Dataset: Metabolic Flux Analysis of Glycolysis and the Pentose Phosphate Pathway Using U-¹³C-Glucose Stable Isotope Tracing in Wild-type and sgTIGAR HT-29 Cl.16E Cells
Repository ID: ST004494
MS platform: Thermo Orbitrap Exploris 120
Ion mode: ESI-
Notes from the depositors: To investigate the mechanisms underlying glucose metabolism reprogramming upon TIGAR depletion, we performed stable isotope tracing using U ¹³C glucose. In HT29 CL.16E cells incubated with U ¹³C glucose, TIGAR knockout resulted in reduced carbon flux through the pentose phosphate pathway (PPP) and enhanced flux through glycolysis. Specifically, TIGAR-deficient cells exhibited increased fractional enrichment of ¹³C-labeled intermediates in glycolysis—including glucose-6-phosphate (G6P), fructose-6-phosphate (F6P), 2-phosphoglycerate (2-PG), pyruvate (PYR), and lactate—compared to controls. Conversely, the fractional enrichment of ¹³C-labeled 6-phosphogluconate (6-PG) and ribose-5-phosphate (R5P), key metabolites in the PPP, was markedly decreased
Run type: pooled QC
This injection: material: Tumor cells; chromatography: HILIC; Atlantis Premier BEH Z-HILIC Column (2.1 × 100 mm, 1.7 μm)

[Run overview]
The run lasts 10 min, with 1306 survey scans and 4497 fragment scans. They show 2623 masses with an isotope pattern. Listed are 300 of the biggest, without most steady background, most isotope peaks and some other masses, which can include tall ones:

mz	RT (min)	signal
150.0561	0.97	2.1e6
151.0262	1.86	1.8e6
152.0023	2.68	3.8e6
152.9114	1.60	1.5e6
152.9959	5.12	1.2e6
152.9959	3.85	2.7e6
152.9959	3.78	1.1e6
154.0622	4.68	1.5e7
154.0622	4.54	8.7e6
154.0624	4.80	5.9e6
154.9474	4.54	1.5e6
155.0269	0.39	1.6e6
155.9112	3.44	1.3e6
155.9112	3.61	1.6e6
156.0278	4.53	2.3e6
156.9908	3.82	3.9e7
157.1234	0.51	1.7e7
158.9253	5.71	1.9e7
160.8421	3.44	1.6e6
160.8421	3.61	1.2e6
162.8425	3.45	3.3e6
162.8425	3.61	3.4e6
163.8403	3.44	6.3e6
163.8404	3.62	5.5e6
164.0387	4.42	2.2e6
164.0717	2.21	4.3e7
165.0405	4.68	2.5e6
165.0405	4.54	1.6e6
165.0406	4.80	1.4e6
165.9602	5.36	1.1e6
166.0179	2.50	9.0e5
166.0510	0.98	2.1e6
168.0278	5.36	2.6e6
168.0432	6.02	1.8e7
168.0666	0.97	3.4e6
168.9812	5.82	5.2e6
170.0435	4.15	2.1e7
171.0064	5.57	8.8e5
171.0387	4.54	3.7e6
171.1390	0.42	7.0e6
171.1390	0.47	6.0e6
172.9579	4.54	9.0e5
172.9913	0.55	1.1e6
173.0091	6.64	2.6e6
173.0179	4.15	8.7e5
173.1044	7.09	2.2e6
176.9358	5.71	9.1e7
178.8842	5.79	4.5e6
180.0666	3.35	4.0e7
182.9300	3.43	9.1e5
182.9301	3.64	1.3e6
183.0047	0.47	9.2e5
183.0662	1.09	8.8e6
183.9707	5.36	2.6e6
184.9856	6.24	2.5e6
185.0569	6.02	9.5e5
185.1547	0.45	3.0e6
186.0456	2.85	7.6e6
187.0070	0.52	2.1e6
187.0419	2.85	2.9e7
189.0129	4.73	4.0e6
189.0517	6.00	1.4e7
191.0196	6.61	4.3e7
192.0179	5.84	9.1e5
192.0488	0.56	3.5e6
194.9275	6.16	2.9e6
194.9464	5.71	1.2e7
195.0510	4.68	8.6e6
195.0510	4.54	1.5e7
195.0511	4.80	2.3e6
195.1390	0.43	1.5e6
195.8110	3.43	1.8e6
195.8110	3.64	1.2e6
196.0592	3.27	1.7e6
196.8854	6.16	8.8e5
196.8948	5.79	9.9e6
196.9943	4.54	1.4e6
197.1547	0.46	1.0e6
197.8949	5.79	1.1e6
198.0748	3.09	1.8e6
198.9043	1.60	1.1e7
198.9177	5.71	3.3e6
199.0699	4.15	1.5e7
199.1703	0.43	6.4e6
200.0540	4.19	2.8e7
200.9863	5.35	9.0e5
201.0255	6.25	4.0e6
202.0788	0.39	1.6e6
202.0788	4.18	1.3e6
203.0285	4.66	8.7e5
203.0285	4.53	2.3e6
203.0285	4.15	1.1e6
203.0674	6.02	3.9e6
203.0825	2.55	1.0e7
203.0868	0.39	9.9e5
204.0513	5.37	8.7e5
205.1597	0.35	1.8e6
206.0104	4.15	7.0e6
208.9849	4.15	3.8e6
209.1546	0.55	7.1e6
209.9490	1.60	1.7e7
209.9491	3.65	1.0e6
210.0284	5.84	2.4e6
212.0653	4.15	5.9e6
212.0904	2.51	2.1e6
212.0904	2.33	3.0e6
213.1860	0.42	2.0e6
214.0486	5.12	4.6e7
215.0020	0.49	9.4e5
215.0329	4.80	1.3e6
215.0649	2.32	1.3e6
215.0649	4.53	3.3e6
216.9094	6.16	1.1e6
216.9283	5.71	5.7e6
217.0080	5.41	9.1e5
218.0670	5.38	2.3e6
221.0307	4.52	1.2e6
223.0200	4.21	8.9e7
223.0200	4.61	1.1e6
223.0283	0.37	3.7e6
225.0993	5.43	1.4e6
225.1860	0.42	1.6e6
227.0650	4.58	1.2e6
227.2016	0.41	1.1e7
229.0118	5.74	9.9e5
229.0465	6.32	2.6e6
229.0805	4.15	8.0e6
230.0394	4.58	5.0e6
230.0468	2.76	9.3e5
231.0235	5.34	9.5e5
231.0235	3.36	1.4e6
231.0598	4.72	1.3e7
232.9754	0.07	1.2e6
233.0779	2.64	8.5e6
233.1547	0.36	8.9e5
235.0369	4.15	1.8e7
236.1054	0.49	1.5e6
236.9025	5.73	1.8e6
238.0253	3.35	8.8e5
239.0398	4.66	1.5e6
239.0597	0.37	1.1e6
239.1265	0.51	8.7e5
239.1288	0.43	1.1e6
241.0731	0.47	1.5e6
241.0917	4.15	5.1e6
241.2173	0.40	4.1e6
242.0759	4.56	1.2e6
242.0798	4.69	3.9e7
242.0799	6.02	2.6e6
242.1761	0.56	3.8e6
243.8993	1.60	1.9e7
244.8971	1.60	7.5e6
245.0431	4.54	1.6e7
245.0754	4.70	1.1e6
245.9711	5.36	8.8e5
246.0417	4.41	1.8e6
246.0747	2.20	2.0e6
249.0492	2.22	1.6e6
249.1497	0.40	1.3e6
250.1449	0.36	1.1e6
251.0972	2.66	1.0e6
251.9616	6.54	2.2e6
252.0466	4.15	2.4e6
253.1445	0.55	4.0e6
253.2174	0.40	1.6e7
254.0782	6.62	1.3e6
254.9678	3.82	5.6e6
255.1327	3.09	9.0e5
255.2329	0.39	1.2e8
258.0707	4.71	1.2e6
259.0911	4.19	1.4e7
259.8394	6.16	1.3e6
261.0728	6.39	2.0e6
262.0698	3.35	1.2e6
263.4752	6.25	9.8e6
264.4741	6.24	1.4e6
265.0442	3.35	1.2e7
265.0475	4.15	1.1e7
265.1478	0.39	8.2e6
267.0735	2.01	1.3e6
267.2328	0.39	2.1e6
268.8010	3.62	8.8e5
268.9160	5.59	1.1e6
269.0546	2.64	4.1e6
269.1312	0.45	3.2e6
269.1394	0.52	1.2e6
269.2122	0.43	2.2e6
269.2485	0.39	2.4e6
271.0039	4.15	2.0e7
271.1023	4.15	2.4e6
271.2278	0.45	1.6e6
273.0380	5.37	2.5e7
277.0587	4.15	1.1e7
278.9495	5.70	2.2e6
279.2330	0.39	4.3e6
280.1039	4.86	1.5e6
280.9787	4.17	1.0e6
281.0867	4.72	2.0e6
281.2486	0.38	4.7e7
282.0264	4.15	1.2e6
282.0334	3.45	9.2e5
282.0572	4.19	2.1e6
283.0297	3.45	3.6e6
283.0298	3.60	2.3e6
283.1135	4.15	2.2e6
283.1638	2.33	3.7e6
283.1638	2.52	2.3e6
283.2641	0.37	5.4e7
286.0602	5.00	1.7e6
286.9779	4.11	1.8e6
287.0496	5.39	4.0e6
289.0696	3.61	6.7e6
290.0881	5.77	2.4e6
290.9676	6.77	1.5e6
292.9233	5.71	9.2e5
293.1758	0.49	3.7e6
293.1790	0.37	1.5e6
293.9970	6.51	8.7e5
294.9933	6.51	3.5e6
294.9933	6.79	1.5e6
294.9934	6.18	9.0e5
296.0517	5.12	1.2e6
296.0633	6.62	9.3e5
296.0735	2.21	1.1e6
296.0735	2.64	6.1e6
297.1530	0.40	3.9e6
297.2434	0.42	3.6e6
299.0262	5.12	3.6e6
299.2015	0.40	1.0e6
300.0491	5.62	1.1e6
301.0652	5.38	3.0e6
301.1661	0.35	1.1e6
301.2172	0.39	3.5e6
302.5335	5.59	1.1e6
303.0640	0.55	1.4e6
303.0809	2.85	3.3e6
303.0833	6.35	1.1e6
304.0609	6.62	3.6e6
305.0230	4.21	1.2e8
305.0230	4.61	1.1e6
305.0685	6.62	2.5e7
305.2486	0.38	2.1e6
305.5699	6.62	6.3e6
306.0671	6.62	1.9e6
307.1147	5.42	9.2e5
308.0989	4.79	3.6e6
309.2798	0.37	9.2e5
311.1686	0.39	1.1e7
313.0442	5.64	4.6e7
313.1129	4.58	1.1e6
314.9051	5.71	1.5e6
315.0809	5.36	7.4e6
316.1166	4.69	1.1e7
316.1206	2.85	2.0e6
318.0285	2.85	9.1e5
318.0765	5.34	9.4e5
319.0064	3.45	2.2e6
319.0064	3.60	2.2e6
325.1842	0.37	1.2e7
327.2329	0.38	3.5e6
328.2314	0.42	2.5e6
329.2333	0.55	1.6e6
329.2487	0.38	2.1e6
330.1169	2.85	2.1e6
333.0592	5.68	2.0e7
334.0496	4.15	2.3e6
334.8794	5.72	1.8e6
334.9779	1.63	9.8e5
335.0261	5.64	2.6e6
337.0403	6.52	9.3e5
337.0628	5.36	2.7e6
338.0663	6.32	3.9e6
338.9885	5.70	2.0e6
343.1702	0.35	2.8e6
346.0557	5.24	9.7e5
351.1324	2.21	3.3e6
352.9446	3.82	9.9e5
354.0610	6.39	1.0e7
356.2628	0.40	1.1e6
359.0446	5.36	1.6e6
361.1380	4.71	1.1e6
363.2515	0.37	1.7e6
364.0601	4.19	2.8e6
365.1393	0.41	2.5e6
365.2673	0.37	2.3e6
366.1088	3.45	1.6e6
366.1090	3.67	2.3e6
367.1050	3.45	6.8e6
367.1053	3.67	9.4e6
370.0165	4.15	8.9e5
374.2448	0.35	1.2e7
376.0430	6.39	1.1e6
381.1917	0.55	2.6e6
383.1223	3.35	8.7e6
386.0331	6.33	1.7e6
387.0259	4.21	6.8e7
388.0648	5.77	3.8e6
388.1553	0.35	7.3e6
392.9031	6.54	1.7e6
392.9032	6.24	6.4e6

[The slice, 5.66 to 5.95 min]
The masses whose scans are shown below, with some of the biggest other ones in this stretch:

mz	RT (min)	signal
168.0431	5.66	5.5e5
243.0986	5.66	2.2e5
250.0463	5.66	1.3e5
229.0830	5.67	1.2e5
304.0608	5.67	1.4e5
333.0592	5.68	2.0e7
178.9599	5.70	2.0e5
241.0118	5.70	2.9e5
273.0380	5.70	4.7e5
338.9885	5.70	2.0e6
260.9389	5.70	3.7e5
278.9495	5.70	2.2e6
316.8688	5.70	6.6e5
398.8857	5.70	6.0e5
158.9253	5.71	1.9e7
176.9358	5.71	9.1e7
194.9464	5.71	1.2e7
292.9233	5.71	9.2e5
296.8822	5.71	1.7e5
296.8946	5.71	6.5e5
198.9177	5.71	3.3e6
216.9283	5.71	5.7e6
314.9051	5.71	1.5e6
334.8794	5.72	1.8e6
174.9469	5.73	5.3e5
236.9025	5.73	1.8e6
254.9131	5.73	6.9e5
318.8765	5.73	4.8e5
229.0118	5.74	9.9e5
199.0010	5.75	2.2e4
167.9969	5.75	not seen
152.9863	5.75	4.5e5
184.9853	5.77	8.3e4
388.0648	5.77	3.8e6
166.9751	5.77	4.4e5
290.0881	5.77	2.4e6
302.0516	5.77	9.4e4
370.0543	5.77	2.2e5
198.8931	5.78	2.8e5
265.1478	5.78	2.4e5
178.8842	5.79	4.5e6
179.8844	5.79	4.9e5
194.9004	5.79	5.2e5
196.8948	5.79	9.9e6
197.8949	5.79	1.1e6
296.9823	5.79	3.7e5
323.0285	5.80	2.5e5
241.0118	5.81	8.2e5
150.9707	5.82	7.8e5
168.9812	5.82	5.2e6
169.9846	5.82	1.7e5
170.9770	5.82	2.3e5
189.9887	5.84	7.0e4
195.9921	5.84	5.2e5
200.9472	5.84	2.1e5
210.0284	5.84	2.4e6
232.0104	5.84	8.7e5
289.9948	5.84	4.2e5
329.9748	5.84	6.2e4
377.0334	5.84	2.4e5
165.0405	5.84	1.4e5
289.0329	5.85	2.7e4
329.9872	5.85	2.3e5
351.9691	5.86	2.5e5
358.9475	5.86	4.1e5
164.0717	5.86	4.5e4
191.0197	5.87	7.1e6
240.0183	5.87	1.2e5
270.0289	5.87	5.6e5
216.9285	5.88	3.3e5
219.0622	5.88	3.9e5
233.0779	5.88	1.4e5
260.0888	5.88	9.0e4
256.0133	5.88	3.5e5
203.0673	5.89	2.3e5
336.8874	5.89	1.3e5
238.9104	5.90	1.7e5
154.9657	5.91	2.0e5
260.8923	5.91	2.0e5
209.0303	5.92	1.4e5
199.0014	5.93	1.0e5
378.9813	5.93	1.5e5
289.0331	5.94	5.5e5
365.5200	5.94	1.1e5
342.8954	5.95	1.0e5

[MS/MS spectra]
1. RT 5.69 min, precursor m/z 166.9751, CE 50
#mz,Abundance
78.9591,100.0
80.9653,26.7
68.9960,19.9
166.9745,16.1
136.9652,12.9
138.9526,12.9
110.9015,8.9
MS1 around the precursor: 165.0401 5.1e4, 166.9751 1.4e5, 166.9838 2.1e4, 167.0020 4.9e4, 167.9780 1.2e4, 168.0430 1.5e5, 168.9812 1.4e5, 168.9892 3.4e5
Ion formula C3H4O6P-; adduct and structure open.
Peak formulas, by exact mass:
m/z 78.9591 O3P-
m/z 136.9652 C2H2O5P-
m/z 166.9745 C3H4O6P- precursor

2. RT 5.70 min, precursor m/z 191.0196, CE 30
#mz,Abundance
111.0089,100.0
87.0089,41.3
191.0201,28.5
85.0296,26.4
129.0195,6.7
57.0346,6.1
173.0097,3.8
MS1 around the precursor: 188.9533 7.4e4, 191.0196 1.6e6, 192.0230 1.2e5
[M-H]-, C6H8O7, O=C(O)CC(O)(CC(=O)O)C(=O)O, Citric acid [level 2].
Peak formulas, by exact mass:
m/z 57.0346 C3H5O-
m/z 85.0296 C4H5O2-
m/z 87.0089 C3H3O3-
m/z 111.0089 C5H3O3-
m/z 129.0195 C5H5O4-
m/z 173.0097 C6H5O6-
m/z 191.0201 C6H7O7- precursor

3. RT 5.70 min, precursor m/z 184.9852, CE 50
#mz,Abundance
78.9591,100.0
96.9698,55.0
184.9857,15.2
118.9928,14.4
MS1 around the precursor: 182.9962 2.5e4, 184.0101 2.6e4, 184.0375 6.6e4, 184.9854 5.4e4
C3H6O7P-; most likely C3H7O7P as [M-H]-. No structure assigned.
Peak formulas, by exact mass:
m/z 78.9591 O3P-
m/z 96.9698 H2O4P-
m/z 184.9857 C3H6O7P- precursor
Candidates for C3H7O7P [M-H]-, with the chance of each:
0.26 3-phosphoglyceric acid, O=C(O)C(O)COP(=O)(O)O
0.26 2-phosphoglyceric acid, O=C(O)C(CO)OP(=O)(O)O
0.07 phosphono 2,3-dihydroxypropanoate, O=C(OP(=O)(O)O)C(O)CO
0.41 not listed

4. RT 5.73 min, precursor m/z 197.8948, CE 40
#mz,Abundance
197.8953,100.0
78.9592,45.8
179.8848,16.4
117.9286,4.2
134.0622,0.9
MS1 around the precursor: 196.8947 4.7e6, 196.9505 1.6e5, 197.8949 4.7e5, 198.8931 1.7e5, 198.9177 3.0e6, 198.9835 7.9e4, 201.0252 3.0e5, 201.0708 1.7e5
Likely inorganic or metal-containing ion.

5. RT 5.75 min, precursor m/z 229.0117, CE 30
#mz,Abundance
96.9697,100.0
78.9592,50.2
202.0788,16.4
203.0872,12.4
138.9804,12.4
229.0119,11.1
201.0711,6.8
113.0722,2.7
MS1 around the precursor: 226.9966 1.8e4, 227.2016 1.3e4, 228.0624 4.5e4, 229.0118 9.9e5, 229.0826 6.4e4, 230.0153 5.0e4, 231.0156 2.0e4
C5H10O8P-; most likely C5H11O8P as [M-H]-. No structure assigned. Class: Organooxygen compounds.
Peak formulas, by exact mass:
m/z 78.9592 O3P-
m/z 96.9697 H2O4P-
m/z 138.9804 C2H4O5P-
m/z 229.0119 C5H10O8P- precursor

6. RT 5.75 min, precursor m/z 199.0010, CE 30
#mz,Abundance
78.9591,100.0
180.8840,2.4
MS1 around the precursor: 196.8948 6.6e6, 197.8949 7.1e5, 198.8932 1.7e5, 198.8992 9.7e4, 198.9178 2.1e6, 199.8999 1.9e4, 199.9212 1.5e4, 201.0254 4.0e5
C4H8O7P-; most likely C4H9O7P as [M-H]-. No structure assigned. The spectrum may be mixed.
Peak formulas, by exact mass:
m/z 78.9591 O3P-
Candidates for C4H9O7P [M-H]-, with the chance of each:
0.17 Erythrose 4-phosphate, O=CC(O)C(O)COP(=O)(O)O
0.06 3-hydroxy-2-phosphonooxybutanoic acid, CC(O)C(OP(=O)(O)O)C(=O)O
0.06 [(3R,4S)-3,4-dihydroxyoxolan-2-yl] dihydrogen phosphate, O=P(O)(O)OC1OCC(O)C1O
0.71 not listed

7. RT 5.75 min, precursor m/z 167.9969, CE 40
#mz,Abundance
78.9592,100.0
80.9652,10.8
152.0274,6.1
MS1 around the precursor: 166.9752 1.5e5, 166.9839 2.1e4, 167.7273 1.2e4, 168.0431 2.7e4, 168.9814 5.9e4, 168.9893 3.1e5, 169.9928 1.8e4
Ion formula probably C3H6NO5S-. A better scan would help confirm this. Much of the strong signal is not assigned to this ion.

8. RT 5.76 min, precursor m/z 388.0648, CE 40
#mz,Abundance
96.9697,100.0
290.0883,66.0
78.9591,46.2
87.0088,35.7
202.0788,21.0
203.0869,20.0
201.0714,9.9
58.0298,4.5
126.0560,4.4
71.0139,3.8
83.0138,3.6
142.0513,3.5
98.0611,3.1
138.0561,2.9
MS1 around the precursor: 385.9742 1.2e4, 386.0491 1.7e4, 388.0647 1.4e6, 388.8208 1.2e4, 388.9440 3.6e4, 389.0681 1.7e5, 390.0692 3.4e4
Ion formula C11H19NO12P-; adduct and structure open. Class: Organooxygen compounds.
Peak formulas, by exact mass:
m/z 58.0298 C2H4NO-
m/z 78.9591 O3P-
m/z 87.0088 C3H3O3-
m/z 96.9697 H2O4P-
m/z 126.0560 C6H8NO2-
m/z 290.0883 C11H16NO8-

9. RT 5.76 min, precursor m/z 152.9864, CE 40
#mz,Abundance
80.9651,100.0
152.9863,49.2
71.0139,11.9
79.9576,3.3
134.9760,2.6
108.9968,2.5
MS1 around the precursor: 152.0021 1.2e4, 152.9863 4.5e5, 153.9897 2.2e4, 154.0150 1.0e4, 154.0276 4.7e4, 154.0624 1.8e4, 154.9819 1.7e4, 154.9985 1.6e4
Tentatively 3-Sulfopropanoic acid, O=C(O)CCS(=O)(=O)O (C3H6O5S, [M-H]-). Class: Organic sulfonic acids and derivatives.
Peak formulas, by exact mass:
m/z 71.0139 C3H3O2-
m/z 80.9651 HO3S-
m/z 152.9863 C3H5O5S- precursor
Candidates for C3H6O5S [M-H]-, with the chance of each:
0.58 3-Sulfopropanoic acid, O=C(O)CCS(=O)(=O)O
0.05 3-hydroxy-2-oxopropane-1-sulfonic acid, O=C(CO)CS(=O)(=O)O
0.37 not listed

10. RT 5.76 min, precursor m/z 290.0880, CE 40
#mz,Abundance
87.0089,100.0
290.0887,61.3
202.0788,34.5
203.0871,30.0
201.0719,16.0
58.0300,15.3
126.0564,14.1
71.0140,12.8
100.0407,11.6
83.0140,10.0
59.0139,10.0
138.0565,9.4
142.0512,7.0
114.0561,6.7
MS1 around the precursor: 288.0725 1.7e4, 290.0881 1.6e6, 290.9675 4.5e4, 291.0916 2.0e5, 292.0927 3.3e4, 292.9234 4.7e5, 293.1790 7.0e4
Elutes with scan 8, which has this ion among its fragments, so it may be a piece broken off in the ion source. From this scan alone: C11H16NO8-; most likely C11H17NO8 as [M-H]-. No structure assigned.
Peak formulas, by exact mass:
m/z 58.0300 C2H4NO-
m/z 59.0139 C2H3O2-
m/z 71.0140 C3H3O2-
m/z 83.0140 C4H3O2-
m/z 87.0089 C3H3O3-
m/z 100.0407 C4H6NO2-
m/z 114.0561 C5H8NO2-
m/z 126.0564 C6H8NO2-
m/z 138.0565 C7H8NO2-
m/z 142.0512 C6H8NO3-
m/z 290.0887 C11H16NO8- precursor
Candidates for C11H17NO8 [M-H]-, with the chance of each:
0.27 5-N-Acetyl-2-deoxy-2,3-didehydro-neuraminic acid, CC(=O)NC1C(O)C=C(C(=O)O)OC1C(O)C(O)CO
0.15 CC(=O)NC1C2CC(O)(OC1C(O)C(O)CO)C(=O)O2
0.06 CC(=O)NC1C(O)CC2(OC2=O)OC1C(O)C(O)CO
0.03 C=C(OC1C(O)C(CO)OC(O)C1NC(C)=O)C(=O)O
0.49 not listed

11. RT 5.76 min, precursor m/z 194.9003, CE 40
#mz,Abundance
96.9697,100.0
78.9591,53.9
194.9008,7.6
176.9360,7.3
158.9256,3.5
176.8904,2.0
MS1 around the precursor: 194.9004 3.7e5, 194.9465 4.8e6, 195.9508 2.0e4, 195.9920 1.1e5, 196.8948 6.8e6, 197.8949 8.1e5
Likely inorganic or metal-containing ion. The spectrum may be mixed.

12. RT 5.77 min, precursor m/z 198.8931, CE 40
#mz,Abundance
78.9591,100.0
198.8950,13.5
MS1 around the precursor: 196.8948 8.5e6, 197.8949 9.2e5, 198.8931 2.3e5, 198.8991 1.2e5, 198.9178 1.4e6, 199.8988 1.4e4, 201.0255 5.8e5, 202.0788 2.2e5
Likely inorganic or metal-containing ion. The spectrum may be mixed.

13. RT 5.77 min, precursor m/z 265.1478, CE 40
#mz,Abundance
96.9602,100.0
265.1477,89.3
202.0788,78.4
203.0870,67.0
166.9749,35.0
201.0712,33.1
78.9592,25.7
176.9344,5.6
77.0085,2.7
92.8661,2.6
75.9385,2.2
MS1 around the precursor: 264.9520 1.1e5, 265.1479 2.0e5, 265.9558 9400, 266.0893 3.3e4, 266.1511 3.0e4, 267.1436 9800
Ion formula probably C12H25O4S-. The call may need more than this one scan. Much of the strong signal is not assigned to this ion.

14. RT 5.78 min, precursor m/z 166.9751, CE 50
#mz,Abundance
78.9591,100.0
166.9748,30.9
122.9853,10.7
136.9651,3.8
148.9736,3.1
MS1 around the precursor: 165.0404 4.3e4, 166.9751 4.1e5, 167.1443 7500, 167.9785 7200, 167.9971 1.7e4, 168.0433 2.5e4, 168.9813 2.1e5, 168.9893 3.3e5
Ion formula C3H4O6P-; adduct and structure open.
Peak formulas, by exact mass:
m/z 78.9591 O3P-
m/z 122.9853 C2H4O4P-
m/z 166.9748 C3H4O6P- precursor

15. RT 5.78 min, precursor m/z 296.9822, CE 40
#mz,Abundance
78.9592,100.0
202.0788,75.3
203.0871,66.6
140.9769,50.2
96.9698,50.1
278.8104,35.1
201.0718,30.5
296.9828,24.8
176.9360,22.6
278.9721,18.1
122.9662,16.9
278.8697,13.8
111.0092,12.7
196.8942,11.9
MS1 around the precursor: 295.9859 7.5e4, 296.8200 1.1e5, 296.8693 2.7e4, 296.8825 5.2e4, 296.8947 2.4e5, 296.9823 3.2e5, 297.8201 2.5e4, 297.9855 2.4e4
Likely inorganic or metal-containing ion. The spectrum may be mixed.

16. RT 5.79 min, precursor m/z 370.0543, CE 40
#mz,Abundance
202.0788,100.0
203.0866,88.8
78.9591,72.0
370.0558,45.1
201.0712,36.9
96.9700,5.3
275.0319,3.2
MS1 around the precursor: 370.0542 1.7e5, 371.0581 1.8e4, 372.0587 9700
Ion formula C11H17NO11P-; adduct and structure open. Another ion of the same compound would help confirm this. Much of the strong signal is not assigned to this ion.

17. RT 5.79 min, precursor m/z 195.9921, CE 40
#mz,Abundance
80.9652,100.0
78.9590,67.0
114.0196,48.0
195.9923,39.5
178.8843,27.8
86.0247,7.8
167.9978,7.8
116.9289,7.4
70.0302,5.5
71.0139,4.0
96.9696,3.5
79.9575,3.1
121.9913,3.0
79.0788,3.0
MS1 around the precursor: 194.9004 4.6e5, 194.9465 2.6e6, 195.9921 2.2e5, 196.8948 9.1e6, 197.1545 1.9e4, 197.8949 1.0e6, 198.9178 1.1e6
Ion formula probably C4H6NO6S-.
Peak formulas, by exact mass:
m/z 70.0302 C3H4NO-
m/z 80.9652 HO3S-
m/z 86.0247 C3H4NO2-
m/z 114.0196 C4H4NO3-
m/z 167.9978 C3H6NO5S-
m/z 195.9923 C4H6NO6S- precursor

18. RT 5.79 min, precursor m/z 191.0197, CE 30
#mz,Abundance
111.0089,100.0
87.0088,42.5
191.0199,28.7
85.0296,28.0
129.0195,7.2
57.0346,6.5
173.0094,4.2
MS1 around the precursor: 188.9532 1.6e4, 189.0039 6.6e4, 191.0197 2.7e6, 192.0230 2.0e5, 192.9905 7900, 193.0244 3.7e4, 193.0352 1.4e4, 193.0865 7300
Level 2: Citric acid | C6H8O7 | [M-H]- | O=C(O)CC(O)(CC(=O)O)C(=O)O Isomers are not excluded.
Peak formulas, by exact mass:
m/z 57.0346 C3H5O-
m/z 85.0296 C4H5O2-
m/z 87.0088 C3H3O3-
m/z 111.0089 C5H3O3-
m/z 129.0195 C5H5O4-
m/z 173.0094 C6H5O6-
m/z 191.0199 C6H7O7- precursor

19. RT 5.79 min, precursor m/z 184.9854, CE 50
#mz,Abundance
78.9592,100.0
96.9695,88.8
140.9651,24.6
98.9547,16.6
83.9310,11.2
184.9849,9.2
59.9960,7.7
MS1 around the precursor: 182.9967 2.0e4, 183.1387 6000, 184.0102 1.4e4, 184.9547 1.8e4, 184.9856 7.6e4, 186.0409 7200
C3H6O7P-; most likely C3H7O7P as [M-H]-. No structure assigned.
Peak formulas, by exact mass:
m/z 78.9592 O3P-
m/z 96.9695 H2O4P-
m/z 184.9849 C3H6O7P- precursor

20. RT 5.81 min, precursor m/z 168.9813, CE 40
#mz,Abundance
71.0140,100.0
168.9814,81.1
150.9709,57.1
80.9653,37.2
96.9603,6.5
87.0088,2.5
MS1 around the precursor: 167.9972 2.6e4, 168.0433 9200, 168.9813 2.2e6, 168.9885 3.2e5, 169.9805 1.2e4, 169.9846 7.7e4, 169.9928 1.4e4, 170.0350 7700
Likely 3-sulfolactic acid, O=C(O)C(O)CS(=O)(=O)O (C3H6O6S, [M-H]-).
Peak formulas, by exact mass:
m/z 71.0140 C3H3O2-
m/z 80.9653 HO3S-
m/z 96.9603 HO4S-
m/z 150.9709 C3H3O5S-
m/z 168.9814 C3H5O6S- precursor
Candidates for C3H6O6S [M-H]-, with the chance of each:
0.77 3-sulfolactic acid, O=C(O)C(O)CS(=O)(=O)O
0.23 not listed

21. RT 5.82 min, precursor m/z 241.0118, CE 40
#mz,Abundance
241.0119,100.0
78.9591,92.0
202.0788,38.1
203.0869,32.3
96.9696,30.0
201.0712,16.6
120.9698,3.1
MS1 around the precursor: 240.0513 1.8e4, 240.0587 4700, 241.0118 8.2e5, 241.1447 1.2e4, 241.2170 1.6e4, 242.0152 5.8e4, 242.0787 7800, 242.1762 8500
C6H10O8P-; most likely C6H11O8P as [M-H]-. No structure assigned.
Peak formulas, by exact mass:
m/z 78.9591 O3P-
m/z 96.9696 H2O4P-
m/z 241.0119 C6H10O8P- precursor
Candidates for C6H11O8P [M-H]-, with the chance of each:
0.13 O=P1(O)OC2OC(C(O)CO)C(O)C2O1
0.12 Inositol cyclic phosphate, O=P1(O)OC2C(O)C(O)C(O)C(O)C2O1
0.04 O=P1(O)OCC2OC(O)C(O)C(O)C2O1
0.71 not listed

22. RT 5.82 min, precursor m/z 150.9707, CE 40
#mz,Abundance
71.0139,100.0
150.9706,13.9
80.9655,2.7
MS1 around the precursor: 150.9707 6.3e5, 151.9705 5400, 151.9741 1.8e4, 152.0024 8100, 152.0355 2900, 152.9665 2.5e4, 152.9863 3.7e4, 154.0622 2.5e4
Comes out with scan 20, and together they fit one molecule, C3H6O6S, as [M-H]- there and [M-H-H2O]- here. The ion is then C3H3O5S-.
Peak formulas, by exact mass:
m/z 71.0139 C3H3O2-
m/z 150.9706 C3H3O5S- precursor

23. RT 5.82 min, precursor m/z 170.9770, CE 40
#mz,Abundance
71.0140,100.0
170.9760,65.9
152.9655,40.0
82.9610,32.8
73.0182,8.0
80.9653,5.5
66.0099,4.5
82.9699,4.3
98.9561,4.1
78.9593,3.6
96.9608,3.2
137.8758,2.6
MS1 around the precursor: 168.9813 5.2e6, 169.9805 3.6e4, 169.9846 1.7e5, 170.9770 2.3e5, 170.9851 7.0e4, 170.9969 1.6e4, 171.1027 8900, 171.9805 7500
Likely inorganic or metal-containing ion.

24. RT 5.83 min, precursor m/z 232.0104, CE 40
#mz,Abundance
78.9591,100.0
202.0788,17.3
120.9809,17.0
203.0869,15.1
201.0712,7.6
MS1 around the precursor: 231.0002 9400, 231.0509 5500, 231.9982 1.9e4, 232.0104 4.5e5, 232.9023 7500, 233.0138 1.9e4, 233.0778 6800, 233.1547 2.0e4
Tentatively Phosphocreatine, CN(CC(=O)O)C(=N)NP(=O)(O)O (C4H10N3O5P, [M+Na-2H]-). Another ion of the same compound would help confirm this.
Peak formulas, by exact mass:
m/z 78.9591 O3P-

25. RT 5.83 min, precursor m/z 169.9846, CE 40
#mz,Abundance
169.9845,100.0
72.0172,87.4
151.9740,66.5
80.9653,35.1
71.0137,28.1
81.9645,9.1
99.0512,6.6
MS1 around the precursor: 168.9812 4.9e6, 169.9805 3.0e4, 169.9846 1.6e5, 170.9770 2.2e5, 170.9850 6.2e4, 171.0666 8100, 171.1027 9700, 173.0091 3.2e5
Ion formula C3H5O6S-; adduct and structure open. The selected precursor is its M+1 isotope peak.

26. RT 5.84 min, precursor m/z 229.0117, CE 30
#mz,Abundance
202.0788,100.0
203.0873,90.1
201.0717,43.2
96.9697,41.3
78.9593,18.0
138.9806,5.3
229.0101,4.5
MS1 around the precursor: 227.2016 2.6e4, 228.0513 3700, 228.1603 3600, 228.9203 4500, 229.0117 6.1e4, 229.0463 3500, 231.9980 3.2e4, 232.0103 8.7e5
Ion formula C5H10O8P-; adduct and structure open. Much of the strong signal is not assigned to this ion.

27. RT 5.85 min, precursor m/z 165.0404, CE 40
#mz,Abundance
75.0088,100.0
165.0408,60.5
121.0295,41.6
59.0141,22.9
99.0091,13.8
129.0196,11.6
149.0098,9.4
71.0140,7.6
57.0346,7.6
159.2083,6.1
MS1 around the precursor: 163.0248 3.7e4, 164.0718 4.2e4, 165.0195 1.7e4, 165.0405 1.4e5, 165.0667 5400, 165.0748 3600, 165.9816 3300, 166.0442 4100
Tentatively Xylonic acid, O=C(O)C(O)C(O)C(O)CO (C5H10O6, [M-H]-).
Peak formulas, by exact mass:
m/z 57.0346 C3H5O-
m/z 59.0141 C2H3O2-
m/z 71.0140 C3H3O2-
m/z 75.0088 C2H3O3-
m/z 99.0091 C4H3O3-
m/z 129.0196 C5H5O4-
m/z 149.0098 C4H5O6-
m/z 165.0408 C5H9O6- precursor
Candidates for C5H10O6 [M-H]-, with the chance of each:
0.67 Xylonic acid, O=C(O)C(O)C(O)C(O)CO
0.33 not listed

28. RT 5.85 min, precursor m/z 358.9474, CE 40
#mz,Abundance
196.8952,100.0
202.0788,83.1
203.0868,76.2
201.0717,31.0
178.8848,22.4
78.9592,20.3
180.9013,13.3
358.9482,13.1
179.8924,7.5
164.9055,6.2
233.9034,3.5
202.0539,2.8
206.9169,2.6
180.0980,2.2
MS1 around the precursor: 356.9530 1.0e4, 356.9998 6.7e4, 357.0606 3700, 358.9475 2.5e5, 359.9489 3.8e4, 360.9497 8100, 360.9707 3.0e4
Likely inorganic or metal-containing ion.

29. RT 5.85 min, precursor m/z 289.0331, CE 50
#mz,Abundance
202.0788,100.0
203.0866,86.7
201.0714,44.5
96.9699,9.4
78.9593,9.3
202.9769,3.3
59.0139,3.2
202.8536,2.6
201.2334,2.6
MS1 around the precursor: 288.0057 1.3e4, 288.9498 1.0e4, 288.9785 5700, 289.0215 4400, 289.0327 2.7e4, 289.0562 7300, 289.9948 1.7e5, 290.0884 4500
Ion formula C7H14O10P-; adduct and structure open. Another ion of the same compound would help confirm this. Much of the strong signal is not assigned to this ion. The spectrum may be mixed.

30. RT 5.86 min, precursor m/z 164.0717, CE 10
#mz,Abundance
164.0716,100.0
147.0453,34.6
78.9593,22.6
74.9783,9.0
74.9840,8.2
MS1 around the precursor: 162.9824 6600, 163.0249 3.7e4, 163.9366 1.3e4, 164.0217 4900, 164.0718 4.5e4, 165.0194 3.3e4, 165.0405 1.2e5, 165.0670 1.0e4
C9H10NO2-; most likely C9H11NO2 as [M-H]-. No structure assigned.

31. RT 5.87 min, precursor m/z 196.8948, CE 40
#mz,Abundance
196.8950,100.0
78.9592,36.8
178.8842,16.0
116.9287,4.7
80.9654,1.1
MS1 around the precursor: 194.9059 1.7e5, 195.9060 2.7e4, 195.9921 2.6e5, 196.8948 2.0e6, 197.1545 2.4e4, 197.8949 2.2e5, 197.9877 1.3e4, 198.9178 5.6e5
Likely inorganic or metal-containing ion.

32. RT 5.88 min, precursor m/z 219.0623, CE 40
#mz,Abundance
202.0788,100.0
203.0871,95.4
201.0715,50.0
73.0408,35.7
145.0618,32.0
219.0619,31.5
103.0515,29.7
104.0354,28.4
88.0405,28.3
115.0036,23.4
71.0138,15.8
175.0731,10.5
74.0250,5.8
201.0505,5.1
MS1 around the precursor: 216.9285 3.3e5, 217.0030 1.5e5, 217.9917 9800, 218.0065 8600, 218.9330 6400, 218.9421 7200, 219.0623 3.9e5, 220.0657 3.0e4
Mass differences fit CO2 to 175.0731, C2H2O3 to 145.0618. Fragments with one fitting formula: 145.0618 C5H9N2O3-, 115.0036 C4H3O4-, 104.0354 C3H6NO3-, 103.0515 C3H7N2O2-, 88.0405 C3H6NO2-, 74.0250 C2H4NO2-, 73.0408 C2H5N2O-, 71.0138 C3H3O2-. No formula scored well. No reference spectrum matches.

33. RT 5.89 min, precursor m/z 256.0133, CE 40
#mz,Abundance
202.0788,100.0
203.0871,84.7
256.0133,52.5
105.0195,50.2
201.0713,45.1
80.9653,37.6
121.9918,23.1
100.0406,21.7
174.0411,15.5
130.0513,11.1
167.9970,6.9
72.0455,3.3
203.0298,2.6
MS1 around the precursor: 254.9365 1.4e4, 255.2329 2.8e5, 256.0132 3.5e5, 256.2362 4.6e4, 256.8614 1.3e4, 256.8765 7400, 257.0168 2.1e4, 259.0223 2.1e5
Fragments with one fitting formula: 174.0411 C6H8NO5-, 130.0513 C5H8NO3-, 105.0195 C3H5O4-, 100.0406 C4H6NO2-. No formula scored well. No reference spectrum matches.

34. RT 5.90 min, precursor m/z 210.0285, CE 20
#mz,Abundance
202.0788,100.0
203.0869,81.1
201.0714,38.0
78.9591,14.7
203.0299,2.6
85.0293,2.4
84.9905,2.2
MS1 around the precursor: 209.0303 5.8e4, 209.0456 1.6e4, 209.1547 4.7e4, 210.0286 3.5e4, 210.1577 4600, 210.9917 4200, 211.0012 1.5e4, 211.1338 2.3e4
Elutes with scan 24, and together they fit one molecule, C4H10N3O5P, as [M+Na-2H]- there and [M-H]- here. That would make the ion C4H9N3O5P-.

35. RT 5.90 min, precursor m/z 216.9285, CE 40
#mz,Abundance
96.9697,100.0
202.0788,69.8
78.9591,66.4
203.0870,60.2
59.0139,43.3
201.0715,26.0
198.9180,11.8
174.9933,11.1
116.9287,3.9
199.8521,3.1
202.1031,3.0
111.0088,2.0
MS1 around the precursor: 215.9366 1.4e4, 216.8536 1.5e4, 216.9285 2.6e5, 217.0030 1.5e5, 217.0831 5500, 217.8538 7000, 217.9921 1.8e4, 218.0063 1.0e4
Likely inorganic or metal-containing ion.

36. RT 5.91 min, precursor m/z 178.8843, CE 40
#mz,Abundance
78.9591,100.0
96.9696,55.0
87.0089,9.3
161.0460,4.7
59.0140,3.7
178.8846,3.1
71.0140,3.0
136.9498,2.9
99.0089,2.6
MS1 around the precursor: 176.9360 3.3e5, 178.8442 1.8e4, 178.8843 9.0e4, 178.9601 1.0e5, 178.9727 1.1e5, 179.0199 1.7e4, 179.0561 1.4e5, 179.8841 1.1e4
Likely inorganic or metal-containing ion. The spectrum may be mixed.

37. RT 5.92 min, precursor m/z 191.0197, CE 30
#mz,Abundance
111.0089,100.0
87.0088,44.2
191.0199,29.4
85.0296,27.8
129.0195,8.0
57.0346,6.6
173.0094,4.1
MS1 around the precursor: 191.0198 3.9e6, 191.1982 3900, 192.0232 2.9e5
Putatively Citric acid (C6H8O7, [M-H]-): O=C(O)CC(O)(CC(=O)O)C(=O)O.
Peak formulas, by exact mass:
m/z 57.0346 C3H5O-
m/z 85.0296 C4H5O2-
m/z 87.0088 C3H3O3-
m/z 111.0089 C5H3O3-
m/z 129.0195 C5H5O4-
m/z 173.0094 C6H5O6-
m/z 191.0199 C6H7O7- precursor

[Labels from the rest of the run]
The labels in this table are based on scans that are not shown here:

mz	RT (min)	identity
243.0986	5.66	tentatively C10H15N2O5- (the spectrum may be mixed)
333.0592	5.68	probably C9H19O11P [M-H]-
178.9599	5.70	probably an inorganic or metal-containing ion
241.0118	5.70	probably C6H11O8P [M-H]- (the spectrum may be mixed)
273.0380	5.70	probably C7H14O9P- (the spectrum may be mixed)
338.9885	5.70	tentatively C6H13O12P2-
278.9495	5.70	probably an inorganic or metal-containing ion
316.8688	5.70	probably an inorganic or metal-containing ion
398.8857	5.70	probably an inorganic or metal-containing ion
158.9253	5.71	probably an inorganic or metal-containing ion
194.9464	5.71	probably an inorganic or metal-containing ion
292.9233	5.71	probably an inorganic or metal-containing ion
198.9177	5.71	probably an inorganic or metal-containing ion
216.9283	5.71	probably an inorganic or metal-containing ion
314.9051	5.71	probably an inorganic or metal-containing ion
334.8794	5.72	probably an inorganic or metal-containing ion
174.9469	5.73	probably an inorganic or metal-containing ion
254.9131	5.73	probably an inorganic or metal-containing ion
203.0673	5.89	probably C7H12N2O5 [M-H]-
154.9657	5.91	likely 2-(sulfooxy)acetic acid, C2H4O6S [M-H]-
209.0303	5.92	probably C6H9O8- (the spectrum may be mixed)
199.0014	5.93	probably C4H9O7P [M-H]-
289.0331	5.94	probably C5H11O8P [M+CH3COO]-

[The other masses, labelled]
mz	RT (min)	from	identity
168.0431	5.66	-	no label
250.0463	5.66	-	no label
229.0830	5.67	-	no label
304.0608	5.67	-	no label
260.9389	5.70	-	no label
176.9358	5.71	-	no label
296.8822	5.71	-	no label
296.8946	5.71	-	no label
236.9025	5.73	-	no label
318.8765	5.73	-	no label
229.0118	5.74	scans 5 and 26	probably C5H11O8P [M-H]-
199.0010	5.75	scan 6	probably C4H9O7P [M-H]- (the spectrum may be mixed)
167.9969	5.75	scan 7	tentatively C3H6NO5S- (the spectrum may be mixed) (not in the survey scan, so doubtful)
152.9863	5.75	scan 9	tentatively 3-Sulfopropanoic acid, C3H6O5S [M-H]-
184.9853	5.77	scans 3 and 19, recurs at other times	probably C3H7O7P [M-H]- (perhaps background, or a peak's tail)
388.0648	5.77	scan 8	C11H19NO12P-
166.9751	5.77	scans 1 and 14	C3H4O6P-
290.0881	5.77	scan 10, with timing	C11H16NO8-, probably an in-source fragment of the molecule that gives 388.0648 (C11H19NO12P-)
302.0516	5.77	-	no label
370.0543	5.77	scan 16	probably C11H17NO11P- (the spectrum may be mixed)
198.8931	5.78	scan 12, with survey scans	probably an isotope peak of 196.8948
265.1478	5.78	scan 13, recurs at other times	tentatively C12H25O4S- (the spectrum may be mixed) (perhaps background, or a peak's tail)
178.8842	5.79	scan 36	probably an inorganic or metal-containing ion
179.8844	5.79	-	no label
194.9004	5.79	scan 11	probably an inorganic or metal-containing ion
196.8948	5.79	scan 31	probably an inorganic or metal-containing ion
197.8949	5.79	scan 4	probably an inorganic or metal-containing ion
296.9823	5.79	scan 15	probably an inorganic or metal-containing ion
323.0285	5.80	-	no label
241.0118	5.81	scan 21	probably C6H11O8P [M-H]-
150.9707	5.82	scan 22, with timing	probably [M-H-H2O]- of the molecule that gives 168.9812 (likely 3-sulfolactic acid)
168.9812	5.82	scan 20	likely 3-sulfolactic acid, C3H6O6S [M-H]-
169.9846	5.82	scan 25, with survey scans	probably an isotope peak of 168.9812
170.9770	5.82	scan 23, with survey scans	probably an isotope peak of 168.9812
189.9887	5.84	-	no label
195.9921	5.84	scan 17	tentatively C4H6NO6S-
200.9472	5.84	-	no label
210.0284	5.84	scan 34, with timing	probably [M-H]- of the molecule that gives 232.0104 (tentatively Phosphocreatine)
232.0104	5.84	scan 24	tentatively Phosphocreatine, C4H10N3O5P [M+Na-2H]-
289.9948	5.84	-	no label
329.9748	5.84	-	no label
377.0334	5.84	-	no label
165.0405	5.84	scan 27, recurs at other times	tentatively Xylonic acid, C5H10O6 [M-H]- (perhaps background, or a peak's tail)
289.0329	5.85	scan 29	probably C7H14O10P- (the spectrum may be mixed)
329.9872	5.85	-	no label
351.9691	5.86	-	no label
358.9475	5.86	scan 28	probably an inorganic or metal-containing ion
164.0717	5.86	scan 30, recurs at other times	probably C9H11NO2 [M-H]- (perhaps background, or a peak's tail)
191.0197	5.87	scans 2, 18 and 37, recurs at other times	putatively Citric acid, C6H8O7 [M-H]- (perhaps background, or a peak's tail)
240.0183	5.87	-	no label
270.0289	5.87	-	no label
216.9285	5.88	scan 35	probably an inorganic or metal-containing ion
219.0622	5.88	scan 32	no label
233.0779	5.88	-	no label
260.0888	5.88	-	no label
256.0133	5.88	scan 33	no label
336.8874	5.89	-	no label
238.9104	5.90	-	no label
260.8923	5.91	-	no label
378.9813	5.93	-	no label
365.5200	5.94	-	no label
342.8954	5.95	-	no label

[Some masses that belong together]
- At 5.82 min, 2 masses probably come from one molecule, likely 3-sulfolactic acid (C3H6O6S): 168.9812 [M-H]- and 150.9707 [M-H-H2O]-.
- At 5.84 min, 2 masses probably come from one molecule, tentatively Phosphocreatine (C4H10N3O5P): 232.0104 [M+Na-2H]- and 210.0284 [M-H]-.